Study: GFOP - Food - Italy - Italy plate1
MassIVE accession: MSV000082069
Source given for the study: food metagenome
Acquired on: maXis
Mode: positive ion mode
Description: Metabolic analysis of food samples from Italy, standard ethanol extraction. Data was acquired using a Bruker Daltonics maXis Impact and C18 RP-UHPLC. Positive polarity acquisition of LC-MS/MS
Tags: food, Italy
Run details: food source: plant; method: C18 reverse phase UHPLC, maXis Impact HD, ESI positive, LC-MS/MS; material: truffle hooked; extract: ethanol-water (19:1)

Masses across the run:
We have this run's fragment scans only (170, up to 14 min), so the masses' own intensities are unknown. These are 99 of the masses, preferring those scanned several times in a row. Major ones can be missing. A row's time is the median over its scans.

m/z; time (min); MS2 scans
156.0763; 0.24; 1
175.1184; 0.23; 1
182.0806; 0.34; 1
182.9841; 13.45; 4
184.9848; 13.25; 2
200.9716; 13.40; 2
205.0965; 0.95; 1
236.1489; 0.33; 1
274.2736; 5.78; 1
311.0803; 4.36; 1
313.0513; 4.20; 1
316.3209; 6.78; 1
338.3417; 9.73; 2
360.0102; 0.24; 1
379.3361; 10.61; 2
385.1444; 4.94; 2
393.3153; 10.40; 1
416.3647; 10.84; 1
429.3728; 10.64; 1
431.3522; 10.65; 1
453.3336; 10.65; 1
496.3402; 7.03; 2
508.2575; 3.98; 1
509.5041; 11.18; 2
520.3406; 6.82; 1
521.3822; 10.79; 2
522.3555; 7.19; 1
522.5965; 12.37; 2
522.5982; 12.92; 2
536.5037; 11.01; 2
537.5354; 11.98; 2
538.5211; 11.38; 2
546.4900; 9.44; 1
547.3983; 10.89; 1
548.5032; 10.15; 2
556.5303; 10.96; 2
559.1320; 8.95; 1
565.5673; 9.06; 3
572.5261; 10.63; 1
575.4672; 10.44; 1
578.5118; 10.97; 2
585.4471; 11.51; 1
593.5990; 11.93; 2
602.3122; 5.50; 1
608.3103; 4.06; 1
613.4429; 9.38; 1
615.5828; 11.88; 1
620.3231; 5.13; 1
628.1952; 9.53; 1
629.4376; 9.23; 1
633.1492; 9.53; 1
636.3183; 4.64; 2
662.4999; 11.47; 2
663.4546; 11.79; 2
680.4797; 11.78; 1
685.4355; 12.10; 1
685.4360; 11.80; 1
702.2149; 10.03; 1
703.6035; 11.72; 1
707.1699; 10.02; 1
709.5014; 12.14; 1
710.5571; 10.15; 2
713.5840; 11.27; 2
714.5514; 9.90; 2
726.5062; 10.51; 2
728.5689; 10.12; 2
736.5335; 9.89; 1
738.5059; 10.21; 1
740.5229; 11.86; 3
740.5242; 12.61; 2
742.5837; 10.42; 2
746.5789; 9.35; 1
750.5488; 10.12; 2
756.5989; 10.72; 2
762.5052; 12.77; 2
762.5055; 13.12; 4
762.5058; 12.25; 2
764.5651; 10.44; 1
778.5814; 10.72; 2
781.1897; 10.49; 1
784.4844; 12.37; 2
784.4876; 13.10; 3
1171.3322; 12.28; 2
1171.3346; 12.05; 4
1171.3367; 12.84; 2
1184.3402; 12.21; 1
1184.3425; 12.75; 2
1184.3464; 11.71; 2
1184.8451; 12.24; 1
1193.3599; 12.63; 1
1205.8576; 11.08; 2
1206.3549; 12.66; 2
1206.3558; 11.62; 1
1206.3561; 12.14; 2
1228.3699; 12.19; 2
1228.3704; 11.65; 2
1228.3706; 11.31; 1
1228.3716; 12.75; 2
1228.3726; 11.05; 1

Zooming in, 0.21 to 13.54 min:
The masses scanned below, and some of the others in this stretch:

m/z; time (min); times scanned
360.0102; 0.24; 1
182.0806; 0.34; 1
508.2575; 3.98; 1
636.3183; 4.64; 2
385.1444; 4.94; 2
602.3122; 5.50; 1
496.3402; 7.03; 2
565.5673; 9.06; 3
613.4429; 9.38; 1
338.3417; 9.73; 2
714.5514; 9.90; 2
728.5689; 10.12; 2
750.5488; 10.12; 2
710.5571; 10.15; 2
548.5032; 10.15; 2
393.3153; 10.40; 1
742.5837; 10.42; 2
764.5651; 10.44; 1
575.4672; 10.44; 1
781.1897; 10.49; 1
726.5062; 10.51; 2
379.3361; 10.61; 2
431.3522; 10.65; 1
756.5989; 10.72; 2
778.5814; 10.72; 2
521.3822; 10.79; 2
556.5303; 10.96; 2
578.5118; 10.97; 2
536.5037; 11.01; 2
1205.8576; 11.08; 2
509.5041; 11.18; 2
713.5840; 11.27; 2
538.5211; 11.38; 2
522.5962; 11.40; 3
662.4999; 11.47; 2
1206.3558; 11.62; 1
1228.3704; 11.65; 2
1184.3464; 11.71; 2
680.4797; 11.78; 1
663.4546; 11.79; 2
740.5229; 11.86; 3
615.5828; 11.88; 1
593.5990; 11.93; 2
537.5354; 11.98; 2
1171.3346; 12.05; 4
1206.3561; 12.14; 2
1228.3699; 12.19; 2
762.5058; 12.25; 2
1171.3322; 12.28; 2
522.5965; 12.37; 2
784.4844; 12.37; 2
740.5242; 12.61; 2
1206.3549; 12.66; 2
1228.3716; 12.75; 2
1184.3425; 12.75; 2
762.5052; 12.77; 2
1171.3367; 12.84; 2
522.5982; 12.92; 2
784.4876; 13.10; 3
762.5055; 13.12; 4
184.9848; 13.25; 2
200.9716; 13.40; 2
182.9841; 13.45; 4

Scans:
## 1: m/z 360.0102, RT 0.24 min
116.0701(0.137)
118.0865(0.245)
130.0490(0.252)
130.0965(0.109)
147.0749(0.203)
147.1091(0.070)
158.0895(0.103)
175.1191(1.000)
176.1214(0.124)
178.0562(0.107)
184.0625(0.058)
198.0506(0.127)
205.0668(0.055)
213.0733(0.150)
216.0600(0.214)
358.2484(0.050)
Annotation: Low-mass fragments fit 147.0749 C5H11N2O3+, 130.0965 C5H12N3O+, 118.0865 C5H12NO2+, 116.0701 C5H10NO2+.

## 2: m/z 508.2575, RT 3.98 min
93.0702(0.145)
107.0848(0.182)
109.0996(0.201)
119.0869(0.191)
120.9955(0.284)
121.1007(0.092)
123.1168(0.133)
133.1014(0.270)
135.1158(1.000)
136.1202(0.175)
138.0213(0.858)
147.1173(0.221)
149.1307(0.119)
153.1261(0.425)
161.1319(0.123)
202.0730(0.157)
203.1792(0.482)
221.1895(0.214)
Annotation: Low-mass fragments fit 161.1319 C12H17+, 147.1173 C11H15+, 133.1014 C10H13+, 123.1168 C9H15+, 121.1007 C9H13+, 107.0848 C8H11+, 93.0702 C7H9+.

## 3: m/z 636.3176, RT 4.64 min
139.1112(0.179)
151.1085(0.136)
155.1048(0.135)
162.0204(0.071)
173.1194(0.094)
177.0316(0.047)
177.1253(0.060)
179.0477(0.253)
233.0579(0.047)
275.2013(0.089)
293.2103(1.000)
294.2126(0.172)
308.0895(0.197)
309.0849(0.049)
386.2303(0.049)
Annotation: C28H50N3O11S+; most likely C28H49N3O11S as [M+H]+. No structure assigned. Estimated probability 0.85. Class: Carboxylic acids and derivatives.
Peaks:
m/z 139.1112 C9H15O+
m/z 151.1085 C5H15N2O3+
m/z 293.2103 C18H29O3+
m/z 309.0849 C17H13N2O4+

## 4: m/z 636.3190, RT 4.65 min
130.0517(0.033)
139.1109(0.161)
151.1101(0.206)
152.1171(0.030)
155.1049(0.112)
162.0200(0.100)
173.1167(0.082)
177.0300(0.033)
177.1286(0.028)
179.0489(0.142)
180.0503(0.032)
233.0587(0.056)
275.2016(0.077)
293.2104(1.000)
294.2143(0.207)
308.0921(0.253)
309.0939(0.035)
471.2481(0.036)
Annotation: C28H50N3O11S+; most likely C28H49N3O11S as [M+H]+. No structure assigned. Estimated probability 0.83. Class: Carboxylic acids and derivatives.
Peaks:
m/z 139.1109 C9H15O+
m/z 151.1101 C8H13N3+•
m/z 173.1167 C9H17O3+
m/z 293.2104 C18H29O3+

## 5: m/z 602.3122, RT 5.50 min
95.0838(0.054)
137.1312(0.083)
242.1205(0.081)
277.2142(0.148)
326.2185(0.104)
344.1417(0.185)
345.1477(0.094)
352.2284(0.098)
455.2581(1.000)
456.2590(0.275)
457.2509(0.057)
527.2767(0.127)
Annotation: Ranked ion formulas (unconfirmed): C31H49NNaO7S+ 0.20. Precursor loses C2H5NO2 to 527.2767.

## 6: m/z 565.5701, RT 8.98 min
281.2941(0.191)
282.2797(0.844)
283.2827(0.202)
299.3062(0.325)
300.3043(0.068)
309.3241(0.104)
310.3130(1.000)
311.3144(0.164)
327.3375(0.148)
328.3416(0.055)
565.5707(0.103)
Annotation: C36H73N2O2+; most likely C36H72N2O2 as [M+H]+. No structure assigned. Estimated probability 0.99. Class: Fatty Acyls.
Peaks:
m/z 281.2941 C18H37N2+
m/z 282.2797 C18H36NO+
m/z 299.3062 C18H39N2O+
m/z 309.3241 C20H41N2+
m/z 327.3375 C20H43N2O+
m/z 565.5707 precursor
Structure candidates for C36H72N2O2 [M+H]+, most likely first:
N-[2-(hexadecanoylamino)ethyl]octadecanamide, CCCCCCCCCCCCCCCCCC(=O)NCCNC(=O)CCCCCCCCCCCCCCC: 59%
something else: 41%

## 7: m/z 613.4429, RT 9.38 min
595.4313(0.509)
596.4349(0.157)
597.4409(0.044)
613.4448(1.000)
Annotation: C36H62NaO6+; most likely C36H62O6 as [M+Na]+. No structure assigned. Estimated probability 0.71.
Peaks:
m/z 595.4313 C36H60NaO5+ loss of H2O
m/z 613.4448 precursor
Structure candidates for C36H62O6 [M+Na]+, most likely first:
CCCCCC1C=CC2C(C=CC(CCCCCCCC(=O)OO)C2CCCCCCCC(=O)OO)C1CCCCC: 18%
CCCCCCC1CCCC(C2CCC(C3CCC(C(O)CCCCCCCCCCCC4=CC(C)OC4=O)O3)O2)O1: 3%
CCCCCC1OC1CC=CCCCCCCC(C(=O)O)C(CCCCCCC=CCC1OC1CCCCC)C(=O)O: 3%
something else: 76%

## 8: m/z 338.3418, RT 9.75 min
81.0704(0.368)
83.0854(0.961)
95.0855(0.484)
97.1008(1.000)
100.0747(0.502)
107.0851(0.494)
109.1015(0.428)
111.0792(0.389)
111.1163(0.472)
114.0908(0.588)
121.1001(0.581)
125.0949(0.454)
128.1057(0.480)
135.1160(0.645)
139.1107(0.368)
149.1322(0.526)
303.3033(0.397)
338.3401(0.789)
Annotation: C22H44NO+; most likely C22H43NO as [M+H]+. No structure assigned. Estimated probability 0.97. Class: Fatty Acyls.
Peaks:
m/z 81.0704 C6H9+
m/z 83.0854 C6H11+
m/z 95.0855 C7H11+
m/z 97.1008 C7H13+
m/z 100.0747 C5H10NO+
m/z 107.0851 C8H11+
m/z 109.1015 C8H13+
m/z 111.0792 C7H11O+
m/z 111.1163 C8H15+
m/z 114.0908 C6H12NO+
m/z 121.1001 C9H13+
m/z 125.0949 C8H13O+
m/z 128.1057 C7H14NO+
m/z 135.1160 C10H15+
m/z 139.1107 C9H15O+ loss of C13H29N
m/z 149.1322 C11H17+
m/z 303.3033 C22H39+ loss of H2O + NH3
m/z 338.3401 precursor

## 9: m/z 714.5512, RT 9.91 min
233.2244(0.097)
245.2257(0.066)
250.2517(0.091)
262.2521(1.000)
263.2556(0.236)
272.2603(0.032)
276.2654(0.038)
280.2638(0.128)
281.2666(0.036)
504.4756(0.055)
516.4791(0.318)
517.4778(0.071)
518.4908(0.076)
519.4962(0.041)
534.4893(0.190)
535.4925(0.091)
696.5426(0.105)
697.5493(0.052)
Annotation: Tentatively the lipid HexCer 34:2;O3 (C40H75NO9, [M+H]+). Estimated probability 0.53.
Peaks:
m/z 233.2244 C17H29+
m/z 245.2257 C18H29+
m/z 250.2517 C17H32N+
m/z 262.2521 C18H32N+
m/z 280.2638 C18H34NO+
m/z 504.4756 C33H62NO2+
m/z 516.4791 C34H62NO2+ loss of C6H14O7
m/z 518.4908 C34H64NO2+ loss of C6H12O7
m/z 534.4893 C34H64NO3+ loss of C6H12O6
m/z 696.5426 C40H74NO8+ loss of H2O

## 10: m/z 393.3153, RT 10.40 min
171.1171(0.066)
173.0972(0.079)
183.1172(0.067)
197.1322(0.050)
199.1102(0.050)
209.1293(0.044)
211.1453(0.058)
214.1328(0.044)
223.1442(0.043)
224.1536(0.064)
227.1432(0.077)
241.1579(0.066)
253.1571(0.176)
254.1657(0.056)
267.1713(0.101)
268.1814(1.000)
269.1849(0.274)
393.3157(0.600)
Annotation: Best ion formula, uncertain: C28H41O+. This spectrum alone may not be enough to confirm it. Estimated probability 0.57.
Peaks:
m/z 171.1171 C13H15+
m/z 183.1172 C14H15+
m/z 197.1322 C15H17+ loss of C13H24O
m/z 199.1102 C14H15O+ loss of C14H26
m/z 227.1432 C16H19O+ loss of C12H22
m/z 241.1579 C17H21O+ loss of C11H20
m/z 253.1571 C18H21O+ loss of C10H20
m/z 268.1814 C19H24O+•
m/z 393.3157 precursor
Structure candidates for C28H40O [M+H]+, most likely first:
Ergosta-4,6,8(14),22-tetraen-3-one, CC(C)C(C)C=CC(C)C1CCC2=C3C=CC4=CC(=O)CCC4(C)C3CCC21C: 22%
something else: 78%

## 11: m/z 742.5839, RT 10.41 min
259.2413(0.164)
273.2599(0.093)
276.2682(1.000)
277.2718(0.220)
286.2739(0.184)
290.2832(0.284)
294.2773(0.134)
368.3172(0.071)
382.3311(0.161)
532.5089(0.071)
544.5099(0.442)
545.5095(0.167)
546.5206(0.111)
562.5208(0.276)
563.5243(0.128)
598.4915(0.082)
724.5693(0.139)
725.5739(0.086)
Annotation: C42H80NO9+; most likely C42H79NO9 as [M+H]+. No structure assigned. Estimated probability 0.92.
Peaks:
m/z 259.2413 C19H31+
m/z 276.2682 C19H34N+
m/z 286.2739 C17H36NO2+
m/z 290.2832 C20H36N+
m/z 294.2773 C19H36NO+
m/z 368.3172 C22H42NO3+
m/z 382.3311 C23H44NO3+
m/z 532.5089 C35H66NO2+
m/z 544.5099 C36H66NO2+ loss of C6H14O7
m/z 546.5206 C36H68NO2+ loss of C6H12O7
m/z 562.5208 C36H68NO3+ loss of C6H12O6
m/z 724.5693 C42H78NO8+ loss of H2O

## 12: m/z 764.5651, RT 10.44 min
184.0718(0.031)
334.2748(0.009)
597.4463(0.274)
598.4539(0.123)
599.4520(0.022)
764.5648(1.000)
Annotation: Elutes with scan 11, and together they fit one molecule, C42H79NO9, as [M+H]+ there and [M+Na]+ here. The ion is then C42H79NNaO9+.

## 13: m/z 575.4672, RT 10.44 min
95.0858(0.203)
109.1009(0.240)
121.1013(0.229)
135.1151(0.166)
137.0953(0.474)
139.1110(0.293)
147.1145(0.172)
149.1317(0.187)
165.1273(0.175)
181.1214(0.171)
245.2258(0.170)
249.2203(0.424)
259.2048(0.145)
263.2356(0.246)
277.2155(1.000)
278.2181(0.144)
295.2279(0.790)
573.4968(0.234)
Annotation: C36H63O5+; most likely C36H62O5 as [M+H]+. No structure assigned. Estimated probability 0.74.
Peaks:
m/z 95.0858 C7H11+
m/z 109.1009 C8H13+
m/z 121.1013 C9H13+
m/z 137.0953 C9H13O+
m/z 139.1110 C9H15O+
m/z 149.1317 C11H17+
m/z 165.1273 C11H17O+
m/z 181.1214 C11H17O2+
m/z 245.2258 C18H29+
m/z 249.2203 C17H29O+
m/z 259.2048 C18H27O+
m/z 263.2356 C18H31O+
m/z 277.2155 C18H29O2+
m/z 295.2279 C18H31O3+

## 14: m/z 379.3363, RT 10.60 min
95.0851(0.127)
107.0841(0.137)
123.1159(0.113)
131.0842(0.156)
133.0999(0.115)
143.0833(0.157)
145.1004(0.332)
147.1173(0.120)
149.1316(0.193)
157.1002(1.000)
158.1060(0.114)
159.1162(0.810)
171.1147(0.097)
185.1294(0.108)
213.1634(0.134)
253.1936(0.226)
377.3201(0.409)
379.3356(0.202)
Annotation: C28H43+; most likely C28H46O2 as [M+H-2H2O]+. No structure assigned. Estimated probability 0.76. Class: Steroids and steroid derivatives.
Peaks:
m/z 95.0851 C7H11+
m/z 107.0841 C8H11+
m/z 123.1159 C9H15+
m/z 131.0842 C10H11+
m/z 133.0999 C10H13+
m/z 145.1004 C11H13+
m/z 147.1173 C11H15+
m/z 149.1316 C11H17+
m/z 157.1002 C12H13+
m/z 159.1162 C12H15+
m/z 213.1634 C16H21+ loss of C12H22
m/z 253.1936 C19H25+ loss of C9H18
m/z 379.3356 precursor

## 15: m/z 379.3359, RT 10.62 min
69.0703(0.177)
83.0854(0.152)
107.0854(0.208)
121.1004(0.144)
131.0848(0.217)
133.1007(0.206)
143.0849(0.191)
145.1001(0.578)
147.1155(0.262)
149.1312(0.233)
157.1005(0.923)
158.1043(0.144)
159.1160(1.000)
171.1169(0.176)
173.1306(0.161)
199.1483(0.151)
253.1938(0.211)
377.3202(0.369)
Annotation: C28H43+; most likely C28H46O2 as [M+H-2H2O]+. No structure assigned. Estimated probability 0.76. Class: Steroids and steroid derivatives.
Peaks:
m/z 69.0703 C5H9+
m/z 83.0854 C6H11+
m/z 107.0854 C8H11+
m/z 121.1004 C9H13+
m/z 131.0848 C10H11+
m/z 133.1007 C10H13+
m/z 143.0849 C11H11+
m/z 145.1001 C11H13+
m/z 147.1155 C11H15+
m/z 149.1312 C11H17+
m/z 157.1005 C12H13+
m/z 159.1160 C12H15+
m/z 171.1169 C13H15+
m/z 199.1483 C15H19+ loss of C13H24
m/z 253.1938 C19H25+ loss of C9H18

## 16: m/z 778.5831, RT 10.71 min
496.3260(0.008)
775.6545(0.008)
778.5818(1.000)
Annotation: Composition C43H81NNaO9+; not identified further. Another ion of the same compound would help confirm this.

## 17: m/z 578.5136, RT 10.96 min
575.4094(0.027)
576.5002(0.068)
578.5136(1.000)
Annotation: Composition C34H69NNaO4+; not identified further. Another ion of the same compound would help confirm this.

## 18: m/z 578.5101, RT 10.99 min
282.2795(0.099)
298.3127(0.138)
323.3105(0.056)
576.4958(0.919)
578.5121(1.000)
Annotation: Composition C34H69NNaO4+; not identified further. Another ion of the same compound would help confirm this.

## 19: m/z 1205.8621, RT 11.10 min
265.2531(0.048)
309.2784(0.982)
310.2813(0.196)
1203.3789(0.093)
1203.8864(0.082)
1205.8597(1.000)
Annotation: Best ion formula, uncertain: C61H113N12O12+. Estimated probability 0.65.
Peaks:
m/z 265.2531 C18H33O+
m/z 309.2784 C20H37O2+
m/z 1205.8597 precursor
Structure candidates for C61H109N11O12 [M+NH4]+, most likely first:
Cyclosporin B, CC=CCC(C)C(O)C1C(=O)NC(C)C(=O)N(C)CC(=O)N(C)C(CC(C)C)C(=O)NC(C(C)C)C(=O)N(C)C(CC(C)C)C(=O)NC(C)C(=O)NC(C)C(=O)N(C)C(CC(C)C)C(=O)N(C)C(CC(C)C)C(=O)N(C)C(C(C)C)C(=O)N1C: 21%
cyclosporin A metabolite M21, CC=CCC(C)C(O)C1C(=O)NC(CC)C(=O)N(C)CC(=O)NC(CC(C)C)C(=O)NC(C(C)C)C(=O)N(C)C(CC(C)C)C(=O)NC(C)C(=O)NC(C)C(=O)N(C)C(CC(C)C)C(=O)N(C)C(CC(C)C)C(=O)N(C)C(C(C)C)C(=O)N1C: 7%
Cyclosporin E, CC=CCC(C)C(O)C1C(=O)NC(CC)C(=O)N(C)CC(=O)N(C)C(CC(C)C)C(=O)NC(C(C)C)C(=O)N(C)C(CC(C)C)C(=O)NC(C)C(=O)NC(C)C(=O)N(C)C(CC(C)C)C(=O)N(C)C(CC(C)C)C(=O)NC(C(C)C)C(=O)N1C: 5%
CC=CCC(C)C(O)C1C(=O)NC(CC)C(=O)N(C)CC(=O)N(C)C(CC(C)C)C(=O)NC(C(C)C)C(=O)N(C)C(CC(C)C)C(=O)NCC(=O)NC(C)C(=O)N(C)C(CC(C)C)C(=O)N(C)C(CC(C)C)C(=O)N(C)C(C(C)C)C(=O)N1C: 5%
CCC1NC(=O)C(C(C)C(C)CC=O)N(C)C(=O)C(C(C)C)N(C)C(=O)C(CC(C)C)N(C)C(=O)C(CC(C)C)N(C)C(=O)C(C)NC(=O)C(C)NC(=O)C(CC(C)C)N(C)C(=O)C(C(C)C)NC(=O)C(CC(C)C)N(C)C(=O)CN(C)C1=O: 4%
something else: 58%

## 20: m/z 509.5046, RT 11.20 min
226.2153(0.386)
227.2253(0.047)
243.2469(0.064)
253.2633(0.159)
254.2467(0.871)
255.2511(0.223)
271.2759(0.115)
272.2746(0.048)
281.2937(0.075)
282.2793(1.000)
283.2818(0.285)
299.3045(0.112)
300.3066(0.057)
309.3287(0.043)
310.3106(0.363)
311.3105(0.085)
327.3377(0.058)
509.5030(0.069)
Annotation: [M+H]+ of C32H64N2O2; a weak lead is N-[2-(tetradecanoylamino)ethyl]hexadecanamide, CCCCCCCCCCCCCCCC(=O)NCCNC(=O)CCCCCCCCCCCCC or something close to it. Estimated probability 0.50. Class: Fatty Acyls.
Peaks:
m/z 226.2153 C14H28NO+
m/z 253.2633 C16H33N2+
m/z 254.2467 C16H32NO+
m/z 271.2759 C16H35N2O+
m/z 281.2937 C18H37N2+
m/z 282.2793 C18H36NO+
m/z 299.3045 C18H39N2O+
m/z 310.3106 C20H40NO+ loss of C12H25NO
m/z 327.3377 C20H43N2O+ loss of C12H22O
m/z 509.5030 precursor

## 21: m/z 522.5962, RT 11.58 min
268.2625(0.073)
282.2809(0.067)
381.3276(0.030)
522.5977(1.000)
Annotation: Composition C36H76N+; not identified further.

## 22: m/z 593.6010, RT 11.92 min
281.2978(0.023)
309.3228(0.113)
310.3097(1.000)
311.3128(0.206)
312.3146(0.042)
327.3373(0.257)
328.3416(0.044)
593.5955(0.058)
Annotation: Likely CCCCCCCCCCCCCCCCCC(=O)NCCNC(=O)CCCCCCCCCCCCCCCCC or a close isomer (C38H76N2O2, [M+H]+). Estimated probability 0.75. Class: Fatty Acyls.
Peaks:
m/z 310.3097 C20H40NO+
m/z 327.3373 C20H43N2O+
m/z 593.5955 precursor

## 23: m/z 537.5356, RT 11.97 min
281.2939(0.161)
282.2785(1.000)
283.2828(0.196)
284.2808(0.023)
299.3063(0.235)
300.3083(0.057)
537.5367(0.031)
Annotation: [M+H]+ of C34H68N2O2; a weak lead is N-[2-(hexadecanoylamino)ethyl]hexadecanamide, CCCCCCCCCCCCCCCC(=O)NCCNC(=O)CCCCCCCCCCCCCCC or something close to it. Estimated probability 0.68. Class: Fatty Acyls.
Peaks:
m/z 281.2939 C18H37N2+
m/z 282.2785 C18H36NO+
m/z 299.3063 C18H39N2O+
m/z 537.5367 precursor

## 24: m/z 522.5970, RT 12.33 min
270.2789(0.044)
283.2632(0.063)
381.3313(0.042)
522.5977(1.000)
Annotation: Best ion formula, uncertain: C36H76N+. This scan alone may not settle the call.

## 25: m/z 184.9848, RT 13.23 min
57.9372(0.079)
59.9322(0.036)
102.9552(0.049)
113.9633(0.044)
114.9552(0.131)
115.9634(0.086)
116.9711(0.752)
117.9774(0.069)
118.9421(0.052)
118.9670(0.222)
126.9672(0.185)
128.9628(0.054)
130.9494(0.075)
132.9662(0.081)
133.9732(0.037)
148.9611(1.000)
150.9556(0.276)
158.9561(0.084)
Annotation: Likely inorganic or metal-containing ion. Estimated probability 0.80.

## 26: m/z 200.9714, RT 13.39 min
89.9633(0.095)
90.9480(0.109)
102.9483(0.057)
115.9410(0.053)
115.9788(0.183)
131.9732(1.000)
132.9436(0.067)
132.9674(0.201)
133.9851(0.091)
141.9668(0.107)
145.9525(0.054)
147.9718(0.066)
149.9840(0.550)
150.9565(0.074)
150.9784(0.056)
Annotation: Likely inorganic or metal-containing ion. Estimated probability 0.80.

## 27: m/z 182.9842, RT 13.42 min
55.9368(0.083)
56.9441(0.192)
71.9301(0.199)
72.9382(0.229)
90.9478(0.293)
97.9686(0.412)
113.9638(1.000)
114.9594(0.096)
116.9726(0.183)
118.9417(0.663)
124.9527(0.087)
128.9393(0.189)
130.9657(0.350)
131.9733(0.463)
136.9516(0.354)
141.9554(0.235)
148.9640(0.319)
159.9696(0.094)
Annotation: Likely inorganic or metal-containing ion. Estimated probability 0.80.

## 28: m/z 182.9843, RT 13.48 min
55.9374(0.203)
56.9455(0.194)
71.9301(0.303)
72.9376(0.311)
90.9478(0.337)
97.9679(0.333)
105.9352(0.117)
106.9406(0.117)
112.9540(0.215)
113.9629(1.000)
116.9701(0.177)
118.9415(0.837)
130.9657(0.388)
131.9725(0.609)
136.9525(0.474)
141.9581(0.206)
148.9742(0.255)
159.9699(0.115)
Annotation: Likely inorganic or metal-containing ion. Estimated probability 0.80.

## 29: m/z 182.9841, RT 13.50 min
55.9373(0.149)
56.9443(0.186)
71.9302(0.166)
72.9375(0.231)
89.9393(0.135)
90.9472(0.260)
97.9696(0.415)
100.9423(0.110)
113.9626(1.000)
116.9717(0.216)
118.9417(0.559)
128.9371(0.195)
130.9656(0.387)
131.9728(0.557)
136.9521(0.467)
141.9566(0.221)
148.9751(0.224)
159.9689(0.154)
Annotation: Likely inorganic or metal-containing ion. Estimated probability 0.80.

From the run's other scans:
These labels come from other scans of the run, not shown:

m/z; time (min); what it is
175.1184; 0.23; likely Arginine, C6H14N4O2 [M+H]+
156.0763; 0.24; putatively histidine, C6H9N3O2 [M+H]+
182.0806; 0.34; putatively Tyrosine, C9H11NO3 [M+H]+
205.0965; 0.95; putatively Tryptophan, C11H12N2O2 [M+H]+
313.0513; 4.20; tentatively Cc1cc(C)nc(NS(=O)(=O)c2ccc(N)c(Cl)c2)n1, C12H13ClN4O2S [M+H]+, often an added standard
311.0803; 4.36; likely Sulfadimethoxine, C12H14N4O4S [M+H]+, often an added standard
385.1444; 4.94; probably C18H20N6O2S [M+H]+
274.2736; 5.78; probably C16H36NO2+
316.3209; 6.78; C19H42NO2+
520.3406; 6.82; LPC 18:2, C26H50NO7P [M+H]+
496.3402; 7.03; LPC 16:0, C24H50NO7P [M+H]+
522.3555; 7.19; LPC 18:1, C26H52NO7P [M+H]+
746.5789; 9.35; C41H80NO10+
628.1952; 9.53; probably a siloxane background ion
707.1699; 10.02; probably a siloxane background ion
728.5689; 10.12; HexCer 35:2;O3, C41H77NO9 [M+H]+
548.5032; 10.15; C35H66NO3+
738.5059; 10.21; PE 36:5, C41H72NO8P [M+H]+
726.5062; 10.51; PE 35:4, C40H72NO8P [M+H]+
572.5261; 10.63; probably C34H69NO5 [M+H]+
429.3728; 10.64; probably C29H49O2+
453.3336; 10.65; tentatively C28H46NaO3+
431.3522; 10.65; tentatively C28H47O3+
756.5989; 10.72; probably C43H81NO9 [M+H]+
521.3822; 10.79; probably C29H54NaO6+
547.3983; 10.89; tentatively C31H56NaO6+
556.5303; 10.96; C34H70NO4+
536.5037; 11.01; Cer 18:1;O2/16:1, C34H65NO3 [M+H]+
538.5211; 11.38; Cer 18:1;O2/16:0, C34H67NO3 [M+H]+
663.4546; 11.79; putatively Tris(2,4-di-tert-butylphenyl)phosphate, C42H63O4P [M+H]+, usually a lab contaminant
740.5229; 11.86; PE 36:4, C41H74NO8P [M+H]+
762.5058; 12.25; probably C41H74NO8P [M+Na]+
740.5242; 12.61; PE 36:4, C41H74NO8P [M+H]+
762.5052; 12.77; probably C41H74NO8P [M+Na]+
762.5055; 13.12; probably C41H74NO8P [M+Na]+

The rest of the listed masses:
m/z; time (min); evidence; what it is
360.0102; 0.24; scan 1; no label
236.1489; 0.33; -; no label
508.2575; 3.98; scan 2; no label
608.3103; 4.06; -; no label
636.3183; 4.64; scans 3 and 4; probably C28H49N3O11S [M+H]+
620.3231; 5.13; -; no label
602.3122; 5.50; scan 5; no label
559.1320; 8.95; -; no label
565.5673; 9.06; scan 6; probably C36H72N2O2 [M+H]+
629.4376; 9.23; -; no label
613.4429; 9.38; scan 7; probably C36H62O6 [M+Na]+
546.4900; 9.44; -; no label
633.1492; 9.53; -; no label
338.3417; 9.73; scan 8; probably C22H43NO [M+H]+
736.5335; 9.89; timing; probably [M+Na]+ of the molecule that gives 714.5514 (tentatively HexCer 34:2;O3)
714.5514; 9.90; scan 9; tentatively HexCer 34:2;O3, C40H75NO9 [M+H]+
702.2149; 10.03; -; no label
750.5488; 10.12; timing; probably [M+Na]+ of the molecule that gives 728.5689 (HexCer 35:2;O3)
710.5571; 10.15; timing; probably [M+H-H2O]+ of the molecule that gives 728.5689 (HexCer 35:2;O3)
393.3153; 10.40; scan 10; tentatively C28H41O+
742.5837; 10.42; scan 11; probably C42H79NO9 [M+H]+
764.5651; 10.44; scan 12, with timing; probably [M+Na]+ of the molecule that gives 742.5837 (C42H79NO9)
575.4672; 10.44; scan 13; probably C36H62O5 [M+H]+
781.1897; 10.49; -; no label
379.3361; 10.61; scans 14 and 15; probably C28H46O2 [M+H-2H2O]+
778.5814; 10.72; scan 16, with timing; probably [M+Na]+ of the molecule that gives 756.5989 (C43H81NO9)
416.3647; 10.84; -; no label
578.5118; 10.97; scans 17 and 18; probably C34H69NNaO4+
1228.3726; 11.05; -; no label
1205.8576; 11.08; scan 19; tentatively C61H113N12O12+
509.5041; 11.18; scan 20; tentatively N-[2-(tetradecanoylamino)ethyl]hexadecanamide or an isomer, C32H64N2O2 [M+H]+, usually a lab contaminant
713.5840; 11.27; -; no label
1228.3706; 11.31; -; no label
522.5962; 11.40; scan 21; probably C36H76N+
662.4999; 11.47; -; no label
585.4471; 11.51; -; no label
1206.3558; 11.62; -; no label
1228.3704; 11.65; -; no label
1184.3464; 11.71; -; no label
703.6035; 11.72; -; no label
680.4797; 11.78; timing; probably [M+NH4]+ of the molecule that gives 663.4546 (putatively Tris(2,4-di-tert-butylphenyl)phosphate), usually a lab contaminant
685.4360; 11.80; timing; probably [M+Na]+ of the molecule that gives 663.4546 (putatively Tris(2,4-di-tert-butylphenyl)phosphate), usually a lab contaminant
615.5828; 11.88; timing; probably [M+Na]+ of the molecule that gives 593.5990 (C38H76N2O2), usually a lab contaminant
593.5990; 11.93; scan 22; likely CCCCCCCCCCCCCCCCCC(=O)NCCNC(=O)CCCCCCCCCCCCCCCCC or an isomer, C38H76N2O2 [M+H]+, usually a lab contaminant
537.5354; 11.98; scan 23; tentatively N-[2-(hexadecanoylamino)ethyl]hexadecanamide or an isomer, C34H68N2O2 [M+H]+, usually a lab contaminant
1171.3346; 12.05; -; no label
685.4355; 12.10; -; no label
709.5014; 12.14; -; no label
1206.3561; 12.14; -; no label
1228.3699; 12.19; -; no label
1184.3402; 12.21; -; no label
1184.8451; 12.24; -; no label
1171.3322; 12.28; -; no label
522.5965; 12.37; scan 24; tentatively C36H76N+
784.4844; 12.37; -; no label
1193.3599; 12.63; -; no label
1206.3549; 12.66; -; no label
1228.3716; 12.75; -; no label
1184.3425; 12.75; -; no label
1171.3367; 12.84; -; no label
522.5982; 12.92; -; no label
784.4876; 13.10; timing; probably [M+2Na-H]+ of the molecule that gives 762.5055 (C41H74NO8P)
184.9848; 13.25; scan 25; probably an inorganic or metal-containing ion
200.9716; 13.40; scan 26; probably an inorganic or metal-containing ion
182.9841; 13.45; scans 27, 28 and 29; probably an inorganic or metal-containing ion

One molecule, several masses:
- At 9.90 min, 2 masses probably come from one molecule, tentatively HexCer 34:2;O3 (C40H75NO9): 714.5514 [M+H]+ and 736.5335 [M+Na]+.
- At 10.12 min, 3 masses probably come from one molecule, HexCer 35:2;O3 (C41H77NO9): 728.5689 [M+H]+, 750.5488 [M+Na]+ and 710.5571 [M+H-H2O]+.
- At 10.42 min, 2 masses probably come from one molecule, C42H79NO9: 742.5837 [M+H]+ and 764.5651 [M+Na]+.
- At 10.72 min, 2 masses probably come from one molecule, C43H81NO9: 756.5989 [M+H]+ and 778.5814 [M+Na]+.
- At 11.79 min, 3 masses probably come from one molecule, putatively Tris(2,4-di-tert-butylphenyl)phosphate (C42H63O4P), usually a lab contaminant: 663.4546 [M+H]+, 685.4360 [M+Na]+ and 680.4797 [M+NH4]+.
- At 11.93 min, 2 masses probably come from one molecule, likely CCCCCCCCCCCCCCCCCC(=O)NCCNC(=O)CCCCCCCCCCCCCCCCC or an isomer (C38H76N2O2), usually a lab contaminant: 593.5990 [M+H]+ and 615.5828 [M+Na]+.
- At 13.12 min, 2 masses probably come from one molecule, C41H74NO8P: 762.5055 [M+Na]+ and 784.4876 [M+2Na-H]+.